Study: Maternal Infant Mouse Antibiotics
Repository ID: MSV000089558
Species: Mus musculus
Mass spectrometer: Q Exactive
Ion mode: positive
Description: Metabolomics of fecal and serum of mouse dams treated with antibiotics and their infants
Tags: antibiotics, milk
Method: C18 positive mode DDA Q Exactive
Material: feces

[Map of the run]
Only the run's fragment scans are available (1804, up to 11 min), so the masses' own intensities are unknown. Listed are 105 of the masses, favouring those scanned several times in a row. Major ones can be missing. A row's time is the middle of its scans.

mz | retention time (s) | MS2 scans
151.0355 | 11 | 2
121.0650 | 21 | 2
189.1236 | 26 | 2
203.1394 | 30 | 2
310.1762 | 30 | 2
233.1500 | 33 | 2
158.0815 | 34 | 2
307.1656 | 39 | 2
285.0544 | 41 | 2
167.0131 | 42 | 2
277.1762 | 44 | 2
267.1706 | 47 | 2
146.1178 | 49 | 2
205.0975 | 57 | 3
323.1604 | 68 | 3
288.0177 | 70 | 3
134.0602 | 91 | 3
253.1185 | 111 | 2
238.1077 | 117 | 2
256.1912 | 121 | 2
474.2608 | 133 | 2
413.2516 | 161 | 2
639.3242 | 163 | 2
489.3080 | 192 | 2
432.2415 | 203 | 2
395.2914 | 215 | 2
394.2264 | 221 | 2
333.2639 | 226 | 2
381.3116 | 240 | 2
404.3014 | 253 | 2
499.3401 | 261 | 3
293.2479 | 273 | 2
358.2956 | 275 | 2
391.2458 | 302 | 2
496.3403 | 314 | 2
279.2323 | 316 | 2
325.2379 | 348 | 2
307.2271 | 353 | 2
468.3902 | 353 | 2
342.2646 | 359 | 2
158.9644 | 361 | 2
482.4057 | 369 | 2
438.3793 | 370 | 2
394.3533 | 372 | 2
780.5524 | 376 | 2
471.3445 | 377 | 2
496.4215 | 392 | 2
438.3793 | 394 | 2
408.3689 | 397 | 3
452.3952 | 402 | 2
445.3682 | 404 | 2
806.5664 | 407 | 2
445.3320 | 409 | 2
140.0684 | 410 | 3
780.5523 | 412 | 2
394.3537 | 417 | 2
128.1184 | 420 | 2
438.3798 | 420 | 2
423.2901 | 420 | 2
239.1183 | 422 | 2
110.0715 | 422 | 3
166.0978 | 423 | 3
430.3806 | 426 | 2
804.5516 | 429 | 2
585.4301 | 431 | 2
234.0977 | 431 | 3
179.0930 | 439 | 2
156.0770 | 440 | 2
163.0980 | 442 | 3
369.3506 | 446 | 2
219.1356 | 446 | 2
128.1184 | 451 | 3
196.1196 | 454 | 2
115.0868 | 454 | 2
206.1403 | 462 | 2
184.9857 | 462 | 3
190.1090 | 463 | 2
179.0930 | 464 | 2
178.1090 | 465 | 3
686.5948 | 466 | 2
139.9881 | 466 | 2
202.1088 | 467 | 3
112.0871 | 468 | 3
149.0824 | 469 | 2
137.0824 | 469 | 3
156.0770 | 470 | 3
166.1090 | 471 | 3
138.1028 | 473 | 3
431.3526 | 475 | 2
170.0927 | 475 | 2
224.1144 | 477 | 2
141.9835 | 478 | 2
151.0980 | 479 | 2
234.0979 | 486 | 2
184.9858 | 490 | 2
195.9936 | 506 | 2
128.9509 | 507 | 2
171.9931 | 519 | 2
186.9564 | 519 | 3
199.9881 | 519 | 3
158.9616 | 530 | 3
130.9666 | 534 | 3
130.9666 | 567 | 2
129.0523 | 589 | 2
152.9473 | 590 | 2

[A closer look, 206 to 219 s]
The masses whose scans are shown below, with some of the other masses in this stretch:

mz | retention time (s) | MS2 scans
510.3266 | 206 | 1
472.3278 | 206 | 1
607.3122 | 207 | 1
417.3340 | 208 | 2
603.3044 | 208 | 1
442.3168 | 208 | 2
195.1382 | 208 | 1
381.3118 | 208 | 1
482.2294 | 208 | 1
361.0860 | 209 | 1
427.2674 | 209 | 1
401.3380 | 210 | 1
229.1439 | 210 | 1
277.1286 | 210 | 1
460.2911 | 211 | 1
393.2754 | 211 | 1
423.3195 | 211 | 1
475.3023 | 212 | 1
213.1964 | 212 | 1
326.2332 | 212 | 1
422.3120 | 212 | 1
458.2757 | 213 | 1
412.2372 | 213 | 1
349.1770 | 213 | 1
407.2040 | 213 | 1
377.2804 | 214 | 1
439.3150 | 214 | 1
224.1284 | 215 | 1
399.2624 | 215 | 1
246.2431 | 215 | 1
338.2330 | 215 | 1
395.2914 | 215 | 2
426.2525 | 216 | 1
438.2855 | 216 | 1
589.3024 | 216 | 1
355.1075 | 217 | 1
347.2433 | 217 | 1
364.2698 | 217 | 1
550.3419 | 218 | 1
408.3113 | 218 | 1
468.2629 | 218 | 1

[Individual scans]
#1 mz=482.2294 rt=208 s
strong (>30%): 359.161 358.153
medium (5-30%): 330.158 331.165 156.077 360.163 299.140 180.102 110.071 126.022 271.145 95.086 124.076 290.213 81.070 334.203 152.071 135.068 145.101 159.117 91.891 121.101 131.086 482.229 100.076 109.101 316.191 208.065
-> Likely formula C26H31N3O6 ([M+H]+, ion C26H32N3O6+). This scan alone may not settle the call. Confidence 0.70.
Peak assignments: 482.229 = precursor; 359.161 = C19H23N2O5+; 358.153 = C19H22N2O5+•; 334.203 = C19H28NO4+; 331.165 = C18H23N2O4+; 330.158 = C18H22N2O4+•; 316.191 = C19H26NO3+; 299.140 = C17H19N2O3+; 290.213 = C18H28NO2+; 271.145 = C16H19N2O2+; 180.102 = C10H14NO2+; 159.117 = C12H15+; 156.077 = C6H10N3O2+; 152.071 = C8H10NO2+; 145.101 = C11H13+; 131.086 = C10H11+; 124.076 = C7H10NO+; 121.101 = C9H13+; 110.071 = C5H8N3+; 109.101 = C8H13+; 100.076 = C5H10NO+; 95.086 = C7H11+; 81.070 = C6H9+

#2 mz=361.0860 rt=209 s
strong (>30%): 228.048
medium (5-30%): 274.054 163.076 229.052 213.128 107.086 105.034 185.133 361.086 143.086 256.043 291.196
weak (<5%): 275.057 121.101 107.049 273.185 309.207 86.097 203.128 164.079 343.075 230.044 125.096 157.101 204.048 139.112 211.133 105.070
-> Ion formula probably C17H17N2O5S+. Confidence 0.54.
Peak assignments: 361.086 = precursor; 274.054 = C14H12NO3S+ (loss of C3H5NO2); 256.043 = C14H10NO2S+; 228.048 = C13H10NOS+; 213.128 = C15H17O+; 185.133 = C14H17+; 163.076 = C10H11O2+; 143.086 = C11H11+; 121.101 = C9H13+; 107.086 = C8H11+; 105.034 = C7H5O+

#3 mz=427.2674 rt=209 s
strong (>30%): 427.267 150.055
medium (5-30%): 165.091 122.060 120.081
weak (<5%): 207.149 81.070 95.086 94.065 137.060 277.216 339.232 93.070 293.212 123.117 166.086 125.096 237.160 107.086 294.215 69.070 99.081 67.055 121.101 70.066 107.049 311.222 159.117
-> Fragments with one fitting formula: 159.117 C12H15+, 137.060 C8H9O2+, 125.096 C8H13O+, 123.117 C9H15+, 122.060 C7H8NO+, 121.101 C9H13+, 120.081 C8H10N+, 107.086 C8H11+, 107.049 C7H7O+, 99.081 C6H11O+, 95.086 C7H11+, 94.065 C6H8N+, 93.070 C7H9+, 81.070 C6H9+, 70.066 C4H8N+, 69.070 C5H9+, 67.055 C5H7+. Often a marker: 120.081 (phenylalanine immonium); isomers are possible. No confident formula. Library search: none.

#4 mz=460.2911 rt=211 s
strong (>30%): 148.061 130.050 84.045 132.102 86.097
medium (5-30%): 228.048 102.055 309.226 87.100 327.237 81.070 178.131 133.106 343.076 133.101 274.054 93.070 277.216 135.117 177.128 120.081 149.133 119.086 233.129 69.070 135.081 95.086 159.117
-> Ion formula probably C23H42NO8+. Confidence 0.51.
Peak assignments: 277.216 = C18H29O2+; 177.128 = C12H17O+; 159.117 = C12H15+; 149.133 = C11H17+; 148.061 = C5H10NO4+; 135.117 = C10H15+; 135.081 = C9H11O+; 133.101 = C10H13+; 132.102 = C6H14NO2+; 130.050 = C5H8NO3+; 120.081 = C8H10N+; 119.086 = C9H11+; 102.055 = C4H8NO2+; 95.086 = C7H11+; 93.070 = C7H9+; 86.097 = C5H12N+; 84.045 = C4H6NO+; 81.070 = C6H9+; 69.070 = C5H9+

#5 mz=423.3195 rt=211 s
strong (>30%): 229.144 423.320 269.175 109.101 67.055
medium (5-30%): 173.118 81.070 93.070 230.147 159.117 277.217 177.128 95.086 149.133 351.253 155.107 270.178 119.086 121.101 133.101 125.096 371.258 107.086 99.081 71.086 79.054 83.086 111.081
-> Ion formula probably C22H44N2NaO4+. Another ion of the same compound would help confirm this. Confidence 0.73.
Peak assignments: 423.320 = precursor; 269.175 = C15H25O4+; 229.144 = C12H21O4+; 177.128 = C12H17O+; 173.118 = C9H17O3+; 159.117 = C12H15+; 155.107 = C9H15O2+; 149.133 = C11H17+; 133.101 = C10H13+; 125.096 = C8H13O+; 121.101 = C9H13+; 119.086 = C9H11+; 111.081 = C7H11O+; 109.101 = C8H13+; 107.086 = C8H11+; 99.081 = C6H11O+; 95.086 = C7H11+; 93.070 = C7H9+; 83.086 = C6H11+; 81.070 = C6H9+; 79.054 = C6H7+; 71.086 = C5H11+; 67.055 = C5H7+

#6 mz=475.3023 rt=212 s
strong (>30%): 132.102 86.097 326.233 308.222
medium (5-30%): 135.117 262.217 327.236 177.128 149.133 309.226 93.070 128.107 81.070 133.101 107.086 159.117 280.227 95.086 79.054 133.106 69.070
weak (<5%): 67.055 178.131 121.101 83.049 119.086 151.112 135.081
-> Likely formula C23H39NO8 ([M+NH4]+, ion C23H43N2O8+). Confidence 0.92. Likely class: Carboxylic acids and derivatives.
Peak assignments: 326.233 = C18H32NO4+; 308.222 = C18H30NO3+; 280.227 = C17H30NO2+; 262.217 = C17H28NO+; 177.128 = C12H17O+; 159.117 = C12H15+; 149.133 = C11H17+; 135.117 = C10H15+; 133.101 = C10H13+; 132.102 = C6H14NO2+; 128.107 = C7H14NO+; 121.101 = C9H13+; 119.086 = C9H11+; 107.086 = C8H11+; 95.086 = C7H11+; 93.070 = C7H9+; 86.097 = C5H12N+; 83.049 = C5H7O+; 81.070 = C6H9+; 79.054 = C6H7+; 69.070 = C5H9+; 67.055 = C5H7+
Possible structures for C23H39NO8 [M+NH4]+ (probability): CCC=CCC1C(CC(=O)NC(C(=O)O)C(C)CC)CCC1OC1OCC(O)C(O)C1O (in silico) 10%; none of these 90%

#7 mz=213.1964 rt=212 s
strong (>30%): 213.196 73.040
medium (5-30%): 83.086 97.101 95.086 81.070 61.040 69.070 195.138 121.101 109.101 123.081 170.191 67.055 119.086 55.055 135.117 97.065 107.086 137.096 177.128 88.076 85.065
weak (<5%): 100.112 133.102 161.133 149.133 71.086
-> Likely formula C12H24N2O ([M+H]+, ion C12H25N2O+). Confidence 0.77.
Peak assignments: 213.196 = precursor; 170.191 = C11H24N+ (loss of HNCO); 149.133 = C11H17+; 135.117 = C10H15+; 121.101 = C9H13+; 109.101 = C8H13+; 107.086 = C8H11+; 100.112 = C6H14N+; 97.101 = C7H13+; 97.065 = C6H9O+; 95.086 = C7H11+; 88.076 = C4H10NO+; 85.065 = C5H9O+; 83.086 = C6H11+; 81.070 = C6H9+; 73.040 = C2H5N2O+; 71.086 = C5H11+; 69.070 = C5H9+; 67.055 = C5H7+; 55.055 = C4H7+
Possible structures for C12H24N2O [M+H]+ (probability): C=CCCCCCCCCCNC(N)=O (in silico) 20%; none of these 80%

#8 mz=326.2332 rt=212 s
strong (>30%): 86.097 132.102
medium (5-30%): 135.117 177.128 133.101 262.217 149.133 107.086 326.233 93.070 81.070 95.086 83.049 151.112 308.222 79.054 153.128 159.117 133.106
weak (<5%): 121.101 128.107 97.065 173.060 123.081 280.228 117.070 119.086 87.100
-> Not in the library, but it fragments like JA-L-Ile (CCC=CCC1C(=O)CCC1CC(=O)NC(C(=O)O)C(C)CC) offset by +2.0157 = +H2. So [M+H]+ of C18H31NO4. The scaffold is a hypothesis.
Peak assignments: 326.233 = precursor; 308.222 = C18H30NO3+ (loss of H2O); 280.228 = C17H30NO2+ (loss of CH2O2); 262.217 = C17H28NO+ (loss of CH2O2 + H2O); 177.128 = C12H17O+; 153.128 = C10H17O+; 151.112 = C10H15O+; 149.133 = C11H17+; 135.117 = C10H15+; 133.101 = C10H13+; 132.102 = C6H14NO2+; 128.107 = C7H14NO+; 123.081 = C8H11O+; 121.101 = C9H13+; 119.086 = C9H11+; 107.086 = C8H11+; 97.065 = C6H9O+; 95.086 = C7H11+; 93.070 = C7H9+; 86.097 = C5H12N+; 83.049 = C5H7O+; 81.070 = C6H9+; 79.054 = C6H7+

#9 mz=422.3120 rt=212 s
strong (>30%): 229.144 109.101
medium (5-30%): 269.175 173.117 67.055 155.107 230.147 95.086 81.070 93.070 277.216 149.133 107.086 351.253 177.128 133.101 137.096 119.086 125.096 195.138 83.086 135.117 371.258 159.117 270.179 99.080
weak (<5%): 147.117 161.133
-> Probably MG 18:1;O3, C21H40O7, as [M+NH4]+. Confidence 0.73.
Peak assignments: 351.253 = C21H35O4+; 277.216 = C18H29O2+; 229.144 = C12H21O4+; 195.138 = C12H19O2+; 177.128 = C12H17O+; 173.117 = C9H17O3+; 161.133 = C12H17+; 159.117 = C12H15+; 155.107 = C9H15O2+; 149.133 = C11H17+; 147.117 = C11H15+; 137.096 = C9H13O+; 135.117 = C10H15+; 133.101 = C10H13+; 125.096 = C8H13O+; 119.086 = C9H11+; 109.101 = C8H13+; 107.086 = C8H11+; 99.080 = C6H11O+; 95.086 = C7H11+; 93.070 = C7H9+; 83.086 = C6H11+; 81.070 = C6H9+; 67.055 = C5H7+

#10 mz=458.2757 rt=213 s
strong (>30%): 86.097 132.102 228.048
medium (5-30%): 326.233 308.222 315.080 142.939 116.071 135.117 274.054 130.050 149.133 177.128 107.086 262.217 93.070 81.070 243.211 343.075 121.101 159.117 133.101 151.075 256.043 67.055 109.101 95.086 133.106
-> Appears at about the same time as scan 6, and together they fit one molecule, C23H39NO8, as [M+NH4]+ there and [M+H]+ here. The ion is then C23H40NO8+.
Peak assignments: 326.233 = C18H32NO4+; 308.222 = C18H30NO3+; 262.217 = C17H28NO+; 243.211 = C18H27+; 177.128 = C12H17O+; 159.117 = C12H15+; 151.075 = C9H11O2+; 149.133 = C11H17+; 135.117 = C10H15+; 133.101 = C10H13+; 132.102 = C6H14NO2+; 130.050 = C5H8NO3+; 121.101 = C9H13+; 116.071 = C5H10NO2+; 109.101 = C8H13+; 107.086 = C8H11+; 95.086 = C7H11+; 93.070 = C7H9+; 86.097 = C5H12N+; 81.070 = C6H9+; 67.055 = C5H7+

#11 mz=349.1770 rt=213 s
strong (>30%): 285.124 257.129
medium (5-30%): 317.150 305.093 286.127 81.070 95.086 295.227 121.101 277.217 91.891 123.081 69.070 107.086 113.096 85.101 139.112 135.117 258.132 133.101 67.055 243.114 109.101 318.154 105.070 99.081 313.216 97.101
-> Ion formula probably C18H25N2O5+. Confidence 0.50.
Peak assignments: 317.150 = C17H21N2O4+ (loss of CH4O); 285.124 = C16H17N2O3+; 257.129 = C15H17N2O2+ (loss of C3H8O3); 243.114 = C14H15N2O2+; 139.112 = C9H15O+; 135.117 = C10H15+; 133.101 = C10H13+; 123.081 = C8H11O+; 121.101 = C9H13+; 113.096 = C7H13O+; 109.101 = C8H13+; 107.086 = C8H11+; 105.070 = C8H9+; 99.081 = C6H11O+; 97.101 = C7H13+; 95.086 = C7H11+; 85.101 = C6H13+; 81.070 = C6H9+; 69.070 = C5H9+; 67.055 = C5H7+

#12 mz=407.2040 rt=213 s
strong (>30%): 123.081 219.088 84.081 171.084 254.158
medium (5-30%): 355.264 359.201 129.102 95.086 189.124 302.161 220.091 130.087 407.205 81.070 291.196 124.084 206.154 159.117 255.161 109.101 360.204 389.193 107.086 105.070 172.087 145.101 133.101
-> Likely formula C18H34N2O4S2 ([M+H]+, ion C18H35N2O4S2+). Confidence 0.90. Likely class: Carboxylic acids and derivatives.
Peak assignments: 407.205 = precursor; 389.193 = C18H33N2O3S2+ (loss of H2O); 359.201 = C17H31N2O4S+ (loss of CH4S); 302.161 = C15H28NOS2+; 291.196 = C18H27O3+; 254.158 = C14H24NOS+; 219.088 = C10H19OS2+; 206.154 = C13H20NO+; 189.124 = C8H17N2O3+; 171.084 = C9H15OS+; 159.117 = C12H15+; 145.101 = C11H13+; 133.101 = C10H13+; 130.087 = C6H12NO2+; 129.102 = C6H13N2O+; 123.081 = C8H11O+; 109.101 = C8H13+; 107.086 = C8H11+; 105.070 = C8H9+; 95.086 = C7H11+; 84.081 = C5H10N+; 81.070 = C6H9+
Possible structures for C18H34N2O4S2 [M+H]+ (probability): CSCCC(CCCCC(=O)NCCCCC(NC(C)=O)C(=O)O)SC (in silico) 12%; none of these 88%

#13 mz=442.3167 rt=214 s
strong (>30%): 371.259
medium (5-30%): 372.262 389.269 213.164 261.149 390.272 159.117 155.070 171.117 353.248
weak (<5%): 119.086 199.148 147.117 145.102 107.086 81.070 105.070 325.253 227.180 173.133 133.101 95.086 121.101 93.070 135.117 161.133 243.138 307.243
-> [M+NH4]+ of C24H40O6; a weak lead is alpha-Phocaecholic acid, CC(CC(O)C(=O)O)C1CCC2C3C(O)CC4CC(O)CCC4(C)C3CC(O)C12C or something close to it. Confidence 0.51. Likely class: Steroids and steroid derivatives.
Peak assignments: 389.269 = C24H37O4+ (loss of 2 H2O + NH3); 371.259 = C24H35O3+; 353.248 = C24H33O2+; 213.164 = C16H21+; 199.148 = C15H19+; 171.117 = C13H15+; 159.117 = C12H15+; 155.070 = C8H11O3+; 147.117 = C11H15+; 145.102 = C11H13+; 119.086 = C9H11+; 107.086 = C8H11+
Possible structures for C24H40O6 [M+NH4]+ (probability): alpha-Phocaecholic acid, CC(CC(O)C(=O)O)C1CCC2C3C(O)CC4CC(O)CCC4(C)C3CC(O)C12C 30%; CC(CC(O)C(=O)O)C1CC(O)C2C3C(O)CC4CC(O)CCC4(C)C3CCC12C 11%; 1b,3a,7b-Trihydroxy-5b-cholanoic acid, CC12CCC3C(C(O)CC4CC(O)CC(O)C43C)C1CCC2C(O)CCCC(=O)O 8%; CC(CCC(=O)O)C1CCC2C3C(O)CC4CC(O)CCC4(CO)C3CC(O)C12C 4%; CC(CCC(=O)O)C1(O)CCC2C3C(O)CC4CC(O)CCC4(C)C3CC(O)C21C 3%; none of these 44%

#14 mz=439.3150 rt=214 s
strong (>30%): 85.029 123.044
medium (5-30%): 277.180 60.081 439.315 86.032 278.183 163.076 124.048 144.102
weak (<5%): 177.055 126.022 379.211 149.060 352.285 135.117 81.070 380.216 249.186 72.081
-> Fragments with one fitting formula: 144.102 C7H14NO2+, 123.044 C7H7O2+, 85.029 C4H5O2+, 60.081 C3H10N+. Often a marker: 85.029 (the acylcarnitine marker); isomers are possible. No confident formula. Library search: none.

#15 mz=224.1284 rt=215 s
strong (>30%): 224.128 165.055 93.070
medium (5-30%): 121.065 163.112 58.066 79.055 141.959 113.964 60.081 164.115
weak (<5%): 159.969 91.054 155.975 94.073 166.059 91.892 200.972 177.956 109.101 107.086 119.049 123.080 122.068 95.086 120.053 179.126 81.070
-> Composition C12H18NO3+; not identified further. Confidence 1.00.
Peak assignments: 224.128 = precursor; 165.055 = C9H9O3+ (loss of C3H9N); 163.112 = C11H15O+ (loss of CH3NO2); 123.080 = C8H11O+; 121.065 = C8H9O+; 119.049 = C8H7O+; 109.101 = C8H13+; 107.086 = C8H11+; 95.086 = C7H11+; 93.070 = C7H9+; 91.054 = C7H7+; 81.070 = C6H9+; 79.055 = C6H7+; 60.081 = C3H10N+; 58.066 = C3H8N+

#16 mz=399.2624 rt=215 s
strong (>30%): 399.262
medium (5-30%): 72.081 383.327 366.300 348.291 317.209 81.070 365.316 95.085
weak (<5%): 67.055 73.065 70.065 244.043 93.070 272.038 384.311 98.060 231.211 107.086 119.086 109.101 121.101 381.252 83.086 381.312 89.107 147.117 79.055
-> Ion formula probably C22H36N2NaO3+. Another ion of the same compound would help confirm this. Confidence 0.59.
Peak assignments: 399.262 = precursor; 381.252 = C22H34N2NaO2+ (loss of H2O); 317.209 = C18H30NaO3+ (loss of C4H6N2); 231.211 = C17H27+; 147.117 = C11H15+; 121.101 = C9H13+; 119.086 = C9H11+; 109.101 = C8H13+; 107.086 = C8H11+; 98.060 = C5H8NO+; 95.085 = C7H11+; 93.070 = C7H9+; 89.107 = C4H13N2+; 83.086 = C6H11+; 81.070 = C6H9+; 79.055 = C6H7+; 73.065 = C4H9O+; 72.081 = C4H10N+; 70.065 = C4H8N+; 67.055 = C5H7+

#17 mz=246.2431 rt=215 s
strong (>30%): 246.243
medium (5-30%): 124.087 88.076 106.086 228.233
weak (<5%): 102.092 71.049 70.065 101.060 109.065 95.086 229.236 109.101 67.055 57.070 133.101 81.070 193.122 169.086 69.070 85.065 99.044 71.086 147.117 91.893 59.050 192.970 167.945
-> Composition C14H32NO2+; not identified further. Confidence 1.00. Likely class: Fatty Acyls.
Peak assignments: 246.243 = precursor; 228.233 = C14H30NO+ (loss of H2O); 109.101 = C8H13+; 101.060 = C5H9O2+; 95.086 = C7H11+; 85.065 = C5H9O+; 81.070 = C6H9+; 71.086 = C5H11+; 71.049 = C4H7O+; 69.070 = C5H9+; 67.055 = C5H7+; 59.050 = C3H7O+; 57.070 = C4H9+

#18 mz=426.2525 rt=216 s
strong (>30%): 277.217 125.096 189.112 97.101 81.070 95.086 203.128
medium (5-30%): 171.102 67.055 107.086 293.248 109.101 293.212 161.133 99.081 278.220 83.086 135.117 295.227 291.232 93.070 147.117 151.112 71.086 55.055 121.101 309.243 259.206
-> Fragments with one fitting formula: 171.102 C9H15O3+, 161.133 C12H17+, 151.112 C10H15O+, 147.117 C11H15+, 135.117 C10H15+, 125.096 C8H13O+, 121.101 C9H13+, 109.101 C8H13+, 107.086 C8H11+, 99.081 C6H11O+, 97.101 C7H13+, 95.086 C7H11+, 93.070 C7H9+, 83.086 C6H11+, 81.070 C6H9+, 71.086 C5H11+, 67.055 C5H7+, 55.055 C4H7+. No confident formula. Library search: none.

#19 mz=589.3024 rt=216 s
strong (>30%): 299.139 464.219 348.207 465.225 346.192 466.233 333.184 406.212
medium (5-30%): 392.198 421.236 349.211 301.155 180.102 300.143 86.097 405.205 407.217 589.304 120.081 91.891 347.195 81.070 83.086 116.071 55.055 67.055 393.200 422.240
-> Likely formula C33H40N4O6 ([M+H]+, ion C33H41N4O6+). Confidence 0.96. Likely class: Tetrapyrroles and derivatives.
Peak assignments: 589.304 = precursor; 466.233 = C26H32N3O5+; 464.219 = C26H30N3O5+; 421.236 = C25H31N3O3+•; 406.212 = C24H28N3O3+; 392.198 = C23H26N3O3+; 348.207 = C22H26N3O+; 346.192 = C22H24N3O+; 301.155 = C17H21N2O3+; 299.139 = C17H19N2O3+; 180.102 = C10H14NO2+; 120.081 = C8H10N+; 116.071 = C5H10NO2+; 86.097 = C5H12N+; 83.086 = C6H11+; 81.070 = C6H9+; 67.055 = C5H7+; 55.055 = C4H7+

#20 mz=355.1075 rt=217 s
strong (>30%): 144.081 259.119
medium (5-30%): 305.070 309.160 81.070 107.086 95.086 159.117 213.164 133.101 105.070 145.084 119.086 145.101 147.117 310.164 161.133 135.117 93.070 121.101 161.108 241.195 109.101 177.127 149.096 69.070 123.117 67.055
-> Likely formula C14H18N4O5S ([M+H]+, ion C14H19N4O5S+). This scan alone may not settle the call. Confidence 0.90.
Peak assignments: 305.070 = C13H13N4O3S+; 259.119 = C13H15N4O2+ (loss of CH4O3S); 177.127 = C12H17O+; 161.133 = C12H17+; 161.108 = C10H13N2+; 159.117 = C12H15+; 149.096 = C10H13O+; 147.117 = C11H15+; 145.101 = C11H13+; 144.081 = C10H10N+; 135.117 = C10H15+; 133.101 = C10H13+; 123.117 = C9H15+; 121.101 = C9H13+; 119.086 = C9H11+; 109.101 = C8H13+; 107.086 = C8H11+; 105.070 = C8H9+; 95.086 = C7H11+; 93.070 = C7H9+; 81.070 = C6H9+; 69.070 = C5H9+; 67.055 = C5H7+

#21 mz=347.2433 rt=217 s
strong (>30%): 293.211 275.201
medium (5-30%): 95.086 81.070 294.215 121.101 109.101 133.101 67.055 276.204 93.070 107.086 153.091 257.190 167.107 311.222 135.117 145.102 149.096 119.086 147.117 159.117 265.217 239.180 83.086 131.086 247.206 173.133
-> Likely formula C18H34O6 ([M+H]+, ion C18H35O6+). Confidence 1.00. Likely class: Fatty Acyls.
Peak assignments: 311.222 = C18H31O4+ (loss of 2 H2O); 293.211 = C18H29O3+ (loss of 3 H2O); 275.201 = C18H27O2+; 265.217 = C17H29O2+; 257.190 = C18H25O+; 247.206 = C17H27O+; 173.133 = C13H17+; 167.107 = C10H15O2+; 159.117 = C12H15+; 153.091 = C9H13O2+; 149.096 = C10H13O+; 147.117 = C11H15+; 145.102 = C11H13+; 135.117 = C10H15+; 133.101 = C10H13+; 131.086 = C10H11+; 121.101 = C9H13+; 119.086 = C9H11+; 109.101 = C8H13+; 107.086 = C8H11+; 95.086 = C7H11+; 93.070 = C7H9+; 83.086 = C6H11+; 81.070 = C6H9+; 67.055 = C5H7+

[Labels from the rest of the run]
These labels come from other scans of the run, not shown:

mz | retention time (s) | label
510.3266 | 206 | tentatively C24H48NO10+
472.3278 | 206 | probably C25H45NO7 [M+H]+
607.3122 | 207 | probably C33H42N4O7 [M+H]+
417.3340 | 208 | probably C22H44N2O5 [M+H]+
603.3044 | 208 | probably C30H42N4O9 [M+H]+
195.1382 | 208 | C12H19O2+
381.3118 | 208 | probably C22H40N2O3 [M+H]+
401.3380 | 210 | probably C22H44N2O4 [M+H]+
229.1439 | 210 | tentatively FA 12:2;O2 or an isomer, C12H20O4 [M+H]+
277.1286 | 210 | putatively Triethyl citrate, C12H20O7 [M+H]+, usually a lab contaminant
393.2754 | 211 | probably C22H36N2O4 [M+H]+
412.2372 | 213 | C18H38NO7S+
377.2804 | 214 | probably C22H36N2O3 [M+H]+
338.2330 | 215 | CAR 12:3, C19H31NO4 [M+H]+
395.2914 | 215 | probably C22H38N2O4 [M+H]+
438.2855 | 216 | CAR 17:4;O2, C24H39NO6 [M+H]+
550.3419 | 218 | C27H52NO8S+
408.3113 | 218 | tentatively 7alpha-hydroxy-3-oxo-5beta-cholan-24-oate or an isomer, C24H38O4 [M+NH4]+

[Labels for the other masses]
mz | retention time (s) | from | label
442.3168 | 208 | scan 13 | tentatively alpha-Phocaecholic acid or an isomer, C24H40O6 [M+NH4]+
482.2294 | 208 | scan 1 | probably C26H31N3O6 [M+H]+
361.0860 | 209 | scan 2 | tentatively C17H17N2O5S+
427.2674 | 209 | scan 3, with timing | probably [M+Na]+ of the molecule that gives 422.3120 (likely MG 18:1;O3)
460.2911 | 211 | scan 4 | tentatively C23H42NO8+
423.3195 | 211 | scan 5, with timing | probably [M+Na]+ of the molecule that gives 401.3380 (C22H44N2O4)
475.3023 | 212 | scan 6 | probably C23H39NO8 [M+NH4]+
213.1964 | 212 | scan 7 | probably C12H24N2O [M+H]+
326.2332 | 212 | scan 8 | probably C18H31NO4 [M+H]+
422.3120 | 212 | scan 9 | likely MG 18:1;O3, C21H40O7 [M+NH4]+
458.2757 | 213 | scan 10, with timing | probably [M+H]+ of the molecule that gives 475.3023 (C23H39NO8)
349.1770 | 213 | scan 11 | tentatively C18H25N2O5+
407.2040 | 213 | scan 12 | probably C18H34N2O4S2 [M+H]+
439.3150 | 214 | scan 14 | no label
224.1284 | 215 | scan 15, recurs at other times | C12H18NO3+ (perhaps background, or a peak's tail)
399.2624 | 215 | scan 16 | tentatively C22H36N2NaO3+
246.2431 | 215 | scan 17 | C14H32NO2+
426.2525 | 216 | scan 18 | no label
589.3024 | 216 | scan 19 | probably C33H40N4O6 [M+H]+
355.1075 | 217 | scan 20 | probably C14H18N4O5S [M+H]+
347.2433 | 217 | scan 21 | probably C18H34O6 [M+H]+
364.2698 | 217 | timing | probably [M+NH4]+ of the molecule that gives 347.2433 (C18H34O6)
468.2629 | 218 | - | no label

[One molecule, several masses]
- At 210 s, 2 masses probably come from one molecule, C22H44N2O4: 401.3380 [M+H]+ and 423.3195 [M+Na]+.
- At 212 s, 2 masses probably come from one molecule, C23H39NO8: 475.3023 [M+NH4]+ and 458.2757 [M+H]+.
- At 212 s, 2 masses probably come from one molecule, likely MG 18:1;O3 (C21H40O7): 422.3120 [M+NH4]+ and 427.2674 [M+Na]+.
- At 217 s, 2 masses probably come from one molecule, C18H34O6: 347.2433 [M+H]+ and 364.2698 [M+NH4]+.